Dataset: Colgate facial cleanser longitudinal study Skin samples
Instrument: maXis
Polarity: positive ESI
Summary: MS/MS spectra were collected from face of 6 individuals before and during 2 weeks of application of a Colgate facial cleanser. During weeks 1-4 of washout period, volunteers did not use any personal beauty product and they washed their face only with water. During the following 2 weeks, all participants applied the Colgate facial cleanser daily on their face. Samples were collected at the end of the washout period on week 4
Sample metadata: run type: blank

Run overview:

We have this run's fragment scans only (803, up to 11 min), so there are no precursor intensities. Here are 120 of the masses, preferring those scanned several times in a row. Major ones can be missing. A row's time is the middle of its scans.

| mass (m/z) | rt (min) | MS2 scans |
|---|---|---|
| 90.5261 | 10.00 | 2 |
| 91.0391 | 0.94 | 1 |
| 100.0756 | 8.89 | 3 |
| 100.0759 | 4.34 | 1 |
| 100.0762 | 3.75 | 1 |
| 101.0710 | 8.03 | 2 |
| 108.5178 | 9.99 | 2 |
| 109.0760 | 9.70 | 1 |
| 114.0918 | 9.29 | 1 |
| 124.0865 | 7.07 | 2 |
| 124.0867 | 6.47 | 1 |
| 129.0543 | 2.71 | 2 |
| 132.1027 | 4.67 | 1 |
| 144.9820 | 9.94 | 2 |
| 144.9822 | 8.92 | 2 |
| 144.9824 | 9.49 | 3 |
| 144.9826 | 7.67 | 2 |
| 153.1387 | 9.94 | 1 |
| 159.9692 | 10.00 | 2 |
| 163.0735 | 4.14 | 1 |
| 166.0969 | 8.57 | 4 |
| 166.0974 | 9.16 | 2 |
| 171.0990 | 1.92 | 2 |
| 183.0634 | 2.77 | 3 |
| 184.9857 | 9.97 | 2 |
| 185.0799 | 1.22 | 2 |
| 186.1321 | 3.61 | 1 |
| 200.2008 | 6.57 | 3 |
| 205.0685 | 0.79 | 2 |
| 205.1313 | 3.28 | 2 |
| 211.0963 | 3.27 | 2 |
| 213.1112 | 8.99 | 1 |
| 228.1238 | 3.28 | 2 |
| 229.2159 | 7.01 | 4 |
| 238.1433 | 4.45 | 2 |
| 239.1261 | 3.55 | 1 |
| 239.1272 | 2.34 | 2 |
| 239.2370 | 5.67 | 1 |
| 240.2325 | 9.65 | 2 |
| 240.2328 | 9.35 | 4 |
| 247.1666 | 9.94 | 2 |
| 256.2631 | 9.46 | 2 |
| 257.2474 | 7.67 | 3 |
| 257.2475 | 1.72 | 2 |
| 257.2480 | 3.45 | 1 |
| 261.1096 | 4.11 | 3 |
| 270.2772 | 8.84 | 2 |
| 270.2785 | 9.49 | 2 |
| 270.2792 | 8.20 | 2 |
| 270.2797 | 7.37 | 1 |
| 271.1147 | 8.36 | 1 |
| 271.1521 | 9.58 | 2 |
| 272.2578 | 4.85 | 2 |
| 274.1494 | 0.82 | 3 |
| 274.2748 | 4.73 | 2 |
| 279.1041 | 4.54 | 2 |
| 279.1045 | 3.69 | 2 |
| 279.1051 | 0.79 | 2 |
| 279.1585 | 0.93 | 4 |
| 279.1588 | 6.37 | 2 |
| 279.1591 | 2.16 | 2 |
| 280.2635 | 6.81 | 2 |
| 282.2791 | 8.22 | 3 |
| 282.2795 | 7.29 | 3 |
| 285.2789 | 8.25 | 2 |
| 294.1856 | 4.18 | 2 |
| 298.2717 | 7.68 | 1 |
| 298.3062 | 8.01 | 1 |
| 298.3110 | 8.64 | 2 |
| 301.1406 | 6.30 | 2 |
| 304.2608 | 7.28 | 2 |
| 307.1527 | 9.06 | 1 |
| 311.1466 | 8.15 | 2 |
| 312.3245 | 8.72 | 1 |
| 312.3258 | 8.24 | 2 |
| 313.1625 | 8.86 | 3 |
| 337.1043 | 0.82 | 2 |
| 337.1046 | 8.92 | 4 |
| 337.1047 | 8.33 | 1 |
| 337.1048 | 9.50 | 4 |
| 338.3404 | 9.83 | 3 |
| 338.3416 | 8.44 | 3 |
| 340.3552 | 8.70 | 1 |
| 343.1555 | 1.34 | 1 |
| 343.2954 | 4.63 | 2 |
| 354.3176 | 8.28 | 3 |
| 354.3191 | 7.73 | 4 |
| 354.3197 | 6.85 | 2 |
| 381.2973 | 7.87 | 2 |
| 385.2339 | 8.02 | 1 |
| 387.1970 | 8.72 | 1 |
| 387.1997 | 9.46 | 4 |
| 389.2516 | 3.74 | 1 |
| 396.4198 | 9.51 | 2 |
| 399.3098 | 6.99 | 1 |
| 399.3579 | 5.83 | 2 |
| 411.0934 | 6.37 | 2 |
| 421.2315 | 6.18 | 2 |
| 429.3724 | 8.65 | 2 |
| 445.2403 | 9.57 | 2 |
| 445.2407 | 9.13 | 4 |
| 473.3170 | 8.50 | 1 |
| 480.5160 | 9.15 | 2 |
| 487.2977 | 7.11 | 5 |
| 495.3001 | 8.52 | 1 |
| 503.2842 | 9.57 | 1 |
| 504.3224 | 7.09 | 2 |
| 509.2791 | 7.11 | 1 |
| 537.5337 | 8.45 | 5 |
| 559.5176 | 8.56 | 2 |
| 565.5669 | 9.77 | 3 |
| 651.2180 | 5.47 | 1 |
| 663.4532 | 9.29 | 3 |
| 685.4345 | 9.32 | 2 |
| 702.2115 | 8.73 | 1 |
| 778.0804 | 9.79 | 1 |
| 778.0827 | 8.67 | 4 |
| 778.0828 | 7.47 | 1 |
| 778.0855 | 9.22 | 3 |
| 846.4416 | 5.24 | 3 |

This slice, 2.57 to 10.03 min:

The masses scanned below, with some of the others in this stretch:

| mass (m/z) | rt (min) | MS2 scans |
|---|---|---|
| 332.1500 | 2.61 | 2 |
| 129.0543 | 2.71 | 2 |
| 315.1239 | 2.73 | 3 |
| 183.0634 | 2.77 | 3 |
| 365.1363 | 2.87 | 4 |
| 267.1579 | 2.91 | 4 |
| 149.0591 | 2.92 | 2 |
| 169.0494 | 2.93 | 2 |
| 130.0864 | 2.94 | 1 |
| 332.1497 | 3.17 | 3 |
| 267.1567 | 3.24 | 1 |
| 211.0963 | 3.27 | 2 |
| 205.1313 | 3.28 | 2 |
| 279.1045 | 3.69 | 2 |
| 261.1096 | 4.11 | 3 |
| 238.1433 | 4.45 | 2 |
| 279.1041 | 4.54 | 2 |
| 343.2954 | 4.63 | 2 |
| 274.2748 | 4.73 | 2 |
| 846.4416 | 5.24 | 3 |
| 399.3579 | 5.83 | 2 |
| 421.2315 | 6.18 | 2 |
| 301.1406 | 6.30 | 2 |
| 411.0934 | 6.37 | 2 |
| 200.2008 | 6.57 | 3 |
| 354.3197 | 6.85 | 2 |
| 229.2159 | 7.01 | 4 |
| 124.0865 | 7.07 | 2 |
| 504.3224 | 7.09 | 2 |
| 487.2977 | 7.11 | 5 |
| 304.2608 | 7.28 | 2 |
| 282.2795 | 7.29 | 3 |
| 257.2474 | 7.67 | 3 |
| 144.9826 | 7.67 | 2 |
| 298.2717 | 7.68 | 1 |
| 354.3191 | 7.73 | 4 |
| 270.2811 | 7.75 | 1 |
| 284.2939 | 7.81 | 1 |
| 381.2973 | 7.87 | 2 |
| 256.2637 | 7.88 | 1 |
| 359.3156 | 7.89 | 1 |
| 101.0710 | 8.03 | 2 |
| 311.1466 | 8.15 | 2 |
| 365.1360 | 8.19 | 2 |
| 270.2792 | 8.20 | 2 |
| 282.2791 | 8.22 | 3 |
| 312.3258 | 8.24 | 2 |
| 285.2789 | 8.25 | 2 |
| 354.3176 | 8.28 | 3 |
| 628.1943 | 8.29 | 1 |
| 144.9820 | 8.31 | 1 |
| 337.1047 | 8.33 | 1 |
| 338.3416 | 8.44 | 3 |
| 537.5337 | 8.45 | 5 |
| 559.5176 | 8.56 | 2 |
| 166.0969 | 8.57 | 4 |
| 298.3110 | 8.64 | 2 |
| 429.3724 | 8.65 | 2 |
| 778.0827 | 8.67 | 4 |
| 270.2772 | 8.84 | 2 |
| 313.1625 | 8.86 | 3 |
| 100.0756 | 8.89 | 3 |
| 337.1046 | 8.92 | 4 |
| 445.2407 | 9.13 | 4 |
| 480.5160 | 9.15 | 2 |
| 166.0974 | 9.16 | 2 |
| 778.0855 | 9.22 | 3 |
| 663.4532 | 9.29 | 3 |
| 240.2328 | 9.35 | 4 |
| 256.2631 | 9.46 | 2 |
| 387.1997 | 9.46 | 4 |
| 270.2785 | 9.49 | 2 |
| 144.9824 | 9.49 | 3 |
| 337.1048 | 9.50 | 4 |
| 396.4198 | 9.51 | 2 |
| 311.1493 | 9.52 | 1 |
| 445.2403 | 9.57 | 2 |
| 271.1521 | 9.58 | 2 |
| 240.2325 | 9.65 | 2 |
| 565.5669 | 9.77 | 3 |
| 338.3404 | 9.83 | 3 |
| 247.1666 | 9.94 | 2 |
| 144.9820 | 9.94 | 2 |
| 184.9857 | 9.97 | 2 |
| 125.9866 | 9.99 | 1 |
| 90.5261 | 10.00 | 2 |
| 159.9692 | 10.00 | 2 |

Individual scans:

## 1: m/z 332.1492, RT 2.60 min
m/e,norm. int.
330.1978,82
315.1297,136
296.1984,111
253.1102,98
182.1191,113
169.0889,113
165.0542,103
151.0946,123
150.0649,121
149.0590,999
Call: Best ion formula, uncertain: C18H22NO5+.
Ranked candidates for C18H18O5 [M+NH4]+:
Diethylene glycol dibenzoate, O=C(OCCOCCOC(=O)c1ccccc1)c1ccccc1, p=26%
not listed, p=74%
Fragment ions:
149.0590 C9H9O2+ (C9H13NO3 lost)
165.0542 C9H9O3+ (C9H13NO2 lost)

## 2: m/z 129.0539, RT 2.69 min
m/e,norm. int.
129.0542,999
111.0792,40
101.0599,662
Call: C6H9O3+; most likely C6H8O3 as [M+H]+. No structure assigned. A better scan would help confirm this.
Ranked candidates for C6H8O3 [M+H]+:
Furaneol, CC1=C(O)C(=O)C(C)O1, p=30%
5-hydroxy-3,4-dimethyl-3H-furan-2-one, CC1=C(O)OC(=O)C1C, p=3%
not listed, p=67%
Fragment ions:
101.0599 C5H9O2+ (CO lost)
129.0542 precursor

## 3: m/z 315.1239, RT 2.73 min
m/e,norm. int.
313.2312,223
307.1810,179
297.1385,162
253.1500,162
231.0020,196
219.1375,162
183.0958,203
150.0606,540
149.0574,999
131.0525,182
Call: Best ion formula, uncertain: C18H19O5+. A better scan would help confirm this. Much of the strong signal is not assigned to this ion.

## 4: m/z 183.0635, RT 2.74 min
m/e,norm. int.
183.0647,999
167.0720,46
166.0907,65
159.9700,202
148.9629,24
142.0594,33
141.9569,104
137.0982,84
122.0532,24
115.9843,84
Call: Best ion formula, uncertain: C9H11O4+. A better scan would help confirm this.

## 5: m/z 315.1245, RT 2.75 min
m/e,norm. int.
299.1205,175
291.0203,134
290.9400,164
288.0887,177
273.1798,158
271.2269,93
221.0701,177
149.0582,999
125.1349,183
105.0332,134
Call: Best ion formula, uncertain: C18H19O5+. A better scan would help confirm this.

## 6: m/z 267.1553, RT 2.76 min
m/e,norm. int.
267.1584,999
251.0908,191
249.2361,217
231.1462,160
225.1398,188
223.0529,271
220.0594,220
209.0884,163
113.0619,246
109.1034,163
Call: Ion formula C13H24NaO4+; adduct and structure open. A better scan would help confirm this. Much of the strong signal is not assigned to this ion.

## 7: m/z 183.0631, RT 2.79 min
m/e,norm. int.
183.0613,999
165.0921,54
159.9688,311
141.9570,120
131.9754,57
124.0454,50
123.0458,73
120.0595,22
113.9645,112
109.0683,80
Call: Likely inorganic or metal-containing ion.

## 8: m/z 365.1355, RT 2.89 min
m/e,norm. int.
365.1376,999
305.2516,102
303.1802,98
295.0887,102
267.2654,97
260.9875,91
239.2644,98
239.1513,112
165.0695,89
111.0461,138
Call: Best ion formula, uncertain: C20H22NaO5+. This ion alone may not settle the call.

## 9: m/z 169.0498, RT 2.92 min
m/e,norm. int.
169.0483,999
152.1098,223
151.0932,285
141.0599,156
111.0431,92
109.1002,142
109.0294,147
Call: Best ion formula, uncertain: C8H9O4+. Possibly formed in the source.

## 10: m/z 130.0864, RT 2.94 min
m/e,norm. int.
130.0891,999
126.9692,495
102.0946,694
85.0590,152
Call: Best ion formula, uncertain: C6H12NO2+.

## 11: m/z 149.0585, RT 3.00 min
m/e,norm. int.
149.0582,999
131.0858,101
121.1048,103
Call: Best ion formula, uncertain: C9H9O2+. Possibly formed in the source.

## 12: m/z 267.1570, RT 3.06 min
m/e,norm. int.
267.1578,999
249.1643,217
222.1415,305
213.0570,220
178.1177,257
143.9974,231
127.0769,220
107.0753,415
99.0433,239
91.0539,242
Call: Best ion formula, uncertain: C15H23O4+. A better scan would help confirm this. Much of the strong signal is not assigned to this ion.

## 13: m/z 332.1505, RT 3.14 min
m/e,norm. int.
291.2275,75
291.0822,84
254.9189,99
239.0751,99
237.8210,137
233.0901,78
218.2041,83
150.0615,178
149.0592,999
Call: Best ion formula, uncertain: C18H22NO5+. A better scan would help confirm this.
Fragment ions:
149.0592 C9H9O2+ (C9H13NO3 lost)

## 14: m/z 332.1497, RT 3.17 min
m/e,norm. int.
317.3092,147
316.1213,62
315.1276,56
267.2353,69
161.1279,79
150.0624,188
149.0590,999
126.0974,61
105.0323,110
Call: Best ion formula, uncertain: C18H22NO5+. A better scan would help confirm this.
Fragment ions:
105.0323 C7H5O+
149.0590 C9H9O2+ (C9H13NO3 lost)

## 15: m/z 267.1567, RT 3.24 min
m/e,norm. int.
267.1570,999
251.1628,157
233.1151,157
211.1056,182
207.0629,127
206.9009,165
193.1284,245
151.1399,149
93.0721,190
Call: Best ion formula, uncertain: C15H23O4+. A better scan would help confirm this.

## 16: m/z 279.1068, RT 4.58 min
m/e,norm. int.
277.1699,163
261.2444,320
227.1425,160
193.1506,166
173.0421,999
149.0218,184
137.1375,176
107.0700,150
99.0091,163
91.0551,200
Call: Small ions: 107.0700 C4H11O3+, 91.0551 C7H7+.

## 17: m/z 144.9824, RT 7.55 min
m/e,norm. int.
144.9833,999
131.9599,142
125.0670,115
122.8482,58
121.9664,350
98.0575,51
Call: Best ion formula, uncertain: C5H2N2NaS+.

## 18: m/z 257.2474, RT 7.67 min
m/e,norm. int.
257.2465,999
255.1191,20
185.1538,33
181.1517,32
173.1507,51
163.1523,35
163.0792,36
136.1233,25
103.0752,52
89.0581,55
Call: C16H33O2+; most likely C16H32O2 as [M+H]+. No structure assigned.

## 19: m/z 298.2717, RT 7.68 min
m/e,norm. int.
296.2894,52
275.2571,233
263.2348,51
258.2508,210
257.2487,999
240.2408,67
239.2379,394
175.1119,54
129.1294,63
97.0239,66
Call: Ion formula C18H36NO2+; adduct and structure open. A better scan would help confirm this.
Fragment ions:
239.2379 C16H31O+ (C2H5NO lost)
257.2487 C16H33O2+ (C2H3N lost)
263.2348 C18H31O+ (H2O + NH3 lost)

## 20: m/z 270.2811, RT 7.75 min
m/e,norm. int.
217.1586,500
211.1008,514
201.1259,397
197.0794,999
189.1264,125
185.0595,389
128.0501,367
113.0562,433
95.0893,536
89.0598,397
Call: Best ion formula, uncertain: C17H36NO+. A better scan would help confirm this.

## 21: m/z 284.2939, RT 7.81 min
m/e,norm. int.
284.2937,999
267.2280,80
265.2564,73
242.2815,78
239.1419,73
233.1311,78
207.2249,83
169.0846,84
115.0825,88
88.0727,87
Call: Best ion formula, uncertain: C18H38NO+. A better scan would help confirm this.

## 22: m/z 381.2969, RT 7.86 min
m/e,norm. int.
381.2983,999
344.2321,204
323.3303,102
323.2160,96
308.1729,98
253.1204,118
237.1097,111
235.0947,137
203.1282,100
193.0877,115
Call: Ion formula C21H42NaO4+; adduct and structure open. This ion alone may not settle the call.

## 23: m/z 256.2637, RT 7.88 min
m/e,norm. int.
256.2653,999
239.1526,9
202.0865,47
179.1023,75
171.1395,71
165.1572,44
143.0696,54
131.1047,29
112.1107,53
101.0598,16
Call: Ion formula C16H34NO+; adduct and structure open. A better scan would help confirm this.

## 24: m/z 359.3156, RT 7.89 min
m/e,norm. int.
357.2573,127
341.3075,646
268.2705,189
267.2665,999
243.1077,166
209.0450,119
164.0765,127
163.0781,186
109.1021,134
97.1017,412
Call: Ion formula C21H43O4+; adduct and structure open. A better scan would help confirm this.

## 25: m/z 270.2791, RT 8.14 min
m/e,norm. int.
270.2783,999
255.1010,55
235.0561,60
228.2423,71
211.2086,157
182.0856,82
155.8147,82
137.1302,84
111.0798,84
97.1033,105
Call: Best ion formula, uncertain: C17H36NO+. A better scan would help confirm this.

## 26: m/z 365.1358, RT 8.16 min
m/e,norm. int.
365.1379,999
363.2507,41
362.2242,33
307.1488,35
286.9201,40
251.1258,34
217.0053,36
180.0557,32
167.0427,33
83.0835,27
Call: Best ion formula, uncertain: C20H22NaO5+. A better scan would help confirm this.

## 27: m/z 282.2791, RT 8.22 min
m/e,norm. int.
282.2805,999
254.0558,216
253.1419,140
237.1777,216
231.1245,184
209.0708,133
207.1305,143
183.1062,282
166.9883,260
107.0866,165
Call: Best ion formula, uncertain: C18H36NO+.

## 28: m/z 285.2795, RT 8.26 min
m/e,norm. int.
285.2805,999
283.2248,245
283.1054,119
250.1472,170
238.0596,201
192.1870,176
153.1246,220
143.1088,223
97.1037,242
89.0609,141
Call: Best ion formula, uncertain: C18H37O2+. A better scan would help confirm this.

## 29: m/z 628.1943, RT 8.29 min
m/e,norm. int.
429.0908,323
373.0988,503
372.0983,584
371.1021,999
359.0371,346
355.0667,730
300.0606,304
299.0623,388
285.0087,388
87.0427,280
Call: Likely siloxane background ion. A better scan would help confirm this.

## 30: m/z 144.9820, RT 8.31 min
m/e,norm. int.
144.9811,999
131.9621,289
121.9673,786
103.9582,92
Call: Likely inorganic or metal-containing ion.

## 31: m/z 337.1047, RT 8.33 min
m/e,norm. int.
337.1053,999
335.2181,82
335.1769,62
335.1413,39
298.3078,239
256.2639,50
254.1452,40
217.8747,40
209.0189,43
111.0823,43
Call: Best ion formula, uncertain: C18H18NaO5+. A better scan would help confirm this.

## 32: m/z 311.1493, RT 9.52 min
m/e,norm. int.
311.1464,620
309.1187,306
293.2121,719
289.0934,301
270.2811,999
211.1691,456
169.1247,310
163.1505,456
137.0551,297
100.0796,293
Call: Unknown.

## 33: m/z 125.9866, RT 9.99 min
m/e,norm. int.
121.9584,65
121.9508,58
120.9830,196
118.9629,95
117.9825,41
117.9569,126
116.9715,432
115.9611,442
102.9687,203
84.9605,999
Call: Likely inorganic or metal-containing ion.

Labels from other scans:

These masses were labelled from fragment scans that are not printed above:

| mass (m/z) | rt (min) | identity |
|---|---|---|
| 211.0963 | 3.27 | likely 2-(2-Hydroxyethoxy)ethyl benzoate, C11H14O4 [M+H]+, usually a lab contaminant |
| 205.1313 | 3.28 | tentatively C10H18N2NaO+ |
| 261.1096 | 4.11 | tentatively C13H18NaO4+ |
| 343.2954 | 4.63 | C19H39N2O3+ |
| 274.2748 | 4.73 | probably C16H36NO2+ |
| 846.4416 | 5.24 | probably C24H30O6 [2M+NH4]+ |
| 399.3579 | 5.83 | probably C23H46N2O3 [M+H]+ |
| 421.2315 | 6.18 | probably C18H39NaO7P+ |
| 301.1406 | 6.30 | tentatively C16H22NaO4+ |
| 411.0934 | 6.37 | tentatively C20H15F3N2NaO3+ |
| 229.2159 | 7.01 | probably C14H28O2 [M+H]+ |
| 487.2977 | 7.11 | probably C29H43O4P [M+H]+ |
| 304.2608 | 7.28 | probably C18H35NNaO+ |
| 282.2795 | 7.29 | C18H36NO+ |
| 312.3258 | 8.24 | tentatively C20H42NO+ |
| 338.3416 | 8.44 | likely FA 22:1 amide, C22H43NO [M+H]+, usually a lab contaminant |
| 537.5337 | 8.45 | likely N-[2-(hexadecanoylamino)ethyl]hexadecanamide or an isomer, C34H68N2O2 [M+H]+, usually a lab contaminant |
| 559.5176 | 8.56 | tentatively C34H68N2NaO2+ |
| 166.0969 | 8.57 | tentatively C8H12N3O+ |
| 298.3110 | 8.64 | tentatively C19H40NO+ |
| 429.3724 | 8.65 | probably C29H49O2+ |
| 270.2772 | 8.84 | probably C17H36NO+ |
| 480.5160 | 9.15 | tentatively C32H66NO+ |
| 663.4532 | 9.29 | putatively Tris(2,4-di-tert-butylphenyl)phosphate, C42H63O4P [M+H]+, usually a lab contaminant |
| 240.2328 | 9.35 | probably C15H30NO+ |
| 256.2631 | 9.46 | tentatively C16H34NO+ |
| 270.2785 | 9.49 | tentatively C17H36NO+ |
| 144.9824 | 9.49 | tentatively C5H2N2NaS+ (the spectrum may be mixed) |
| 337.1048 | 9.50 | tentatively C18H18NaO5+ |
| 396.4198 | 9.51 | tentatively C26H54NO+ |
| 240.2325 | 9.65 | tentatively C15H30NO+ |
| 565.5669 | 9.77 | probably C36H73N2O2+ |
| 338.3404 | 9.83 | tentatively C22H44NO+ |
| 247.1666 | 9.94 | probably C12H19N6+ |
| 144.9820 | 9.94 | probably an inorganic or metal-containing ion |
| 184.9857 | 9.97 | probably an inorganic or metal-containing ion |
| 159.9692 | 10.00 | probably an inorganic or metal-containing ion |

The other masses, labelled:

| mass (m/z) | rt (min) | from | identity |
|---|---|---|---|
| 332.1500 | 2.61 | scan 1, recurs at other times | tentatively C18H22NO5+ (perhaps background, or a peak's tail) |
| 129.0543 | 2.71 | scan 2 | probably C6H8O3 [M+H]+ |
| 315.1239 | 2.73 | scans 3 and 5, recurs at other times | tentatively C18H19O5+ (the spectrum may be mixed) (perhaps background, or a peak's tail) |
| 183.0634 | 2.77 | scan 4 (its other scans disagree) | tentatively C9H11O4+ |
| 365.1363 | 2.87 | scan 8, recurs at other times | tentatively C20H22NaO5+ (perhaps background, or a peak's tail) |
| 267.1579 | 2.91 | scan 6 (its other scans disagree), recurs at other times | probably C13H24NaO4+ (the spectrum may be mixed) (perhaps background, or a peak's tail) |
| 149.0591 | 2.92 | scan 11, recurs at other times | tentatively C9H9O2+ (perhaps background, or a peak's tail) |
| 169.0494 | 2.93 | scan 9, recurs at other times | tentatively C8H9O4+ (perhaps background, or a peak's tail) |
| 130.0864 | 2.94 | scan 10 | tentatively C6H12NO2+ |
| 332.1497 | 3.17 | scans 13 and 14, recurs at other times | tentatively C18H22NO5+ (perhaps background, or a peak's tail) |
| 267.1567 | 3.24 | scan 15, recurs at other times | tentatively C15H23O4+ (perhaps background, or a peak's tail) |
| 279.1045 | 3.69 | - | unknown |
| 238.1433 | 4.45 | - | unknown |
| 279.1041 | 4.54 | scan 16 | unknown |
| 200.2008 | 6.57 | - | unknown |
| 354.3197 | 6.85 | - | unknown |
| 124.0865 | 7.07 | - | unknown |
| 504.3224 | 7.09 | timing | probably [M+NH4]+ of the molecule that gives 487.2977 (C29H43O4P) |
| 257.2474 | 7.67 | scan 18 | probably C16H32O2 [M+H]+ |
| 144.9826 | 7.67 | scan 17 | tentatively C5H2N2NaS+ |
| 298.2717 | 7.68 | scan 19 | probably C18H36NO2+ |
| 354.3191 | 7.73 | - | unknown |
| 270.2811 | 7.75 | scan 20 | tentatively C17H36NO+ |
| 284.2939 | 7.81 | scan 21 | tentatively C18H38NO+ |
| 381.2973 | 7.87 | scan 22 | probably C21H42NaO4+ |
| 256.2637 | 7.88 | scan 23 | probably C16H34NO+ |
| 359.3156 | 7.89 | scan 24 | probably C21H43O4+ |
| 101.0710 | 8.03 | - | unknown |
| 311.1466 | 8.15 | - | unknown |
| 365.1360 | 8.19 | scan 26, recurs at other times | tentatively C20H22NaO5+ (perhaps background, or a peak's tail) |
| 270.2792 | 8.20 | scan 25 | tentatively C17H36NO+ |
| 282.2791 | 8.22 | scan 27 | tentatively C18H36NO+ |
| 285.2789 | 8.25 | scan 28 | tentatively C18H37O2+ |
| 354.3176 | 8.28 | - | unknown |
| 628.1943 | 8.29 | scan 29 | probably a siloxane background ion |
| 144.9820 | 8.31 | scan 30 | probably an inorganic or metal-containing ion |
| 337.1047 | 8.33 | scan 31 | tentatively C18H18NaO5+ |
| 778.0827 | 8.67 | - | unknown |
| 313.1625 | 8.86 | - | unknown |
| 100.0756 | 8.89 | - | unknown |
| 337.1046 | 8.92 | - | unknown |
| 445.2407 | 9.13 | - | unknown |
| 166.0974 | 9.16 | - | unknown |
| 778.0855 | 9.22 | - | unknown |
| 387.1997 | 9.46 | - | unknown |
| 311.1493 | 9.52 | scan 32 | unknown |
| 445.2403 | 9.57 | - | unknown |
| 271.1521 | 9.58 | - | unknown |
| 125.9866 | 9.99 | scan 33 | probably an inorganic or metal-containing ion |
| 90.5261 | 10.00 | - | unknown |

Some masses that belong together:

- At 7.11 min, 2 masses probably come from one molecule, C29H43O4P: 487.2977 [M+H]+ and 504.3224 [M+NH4]+.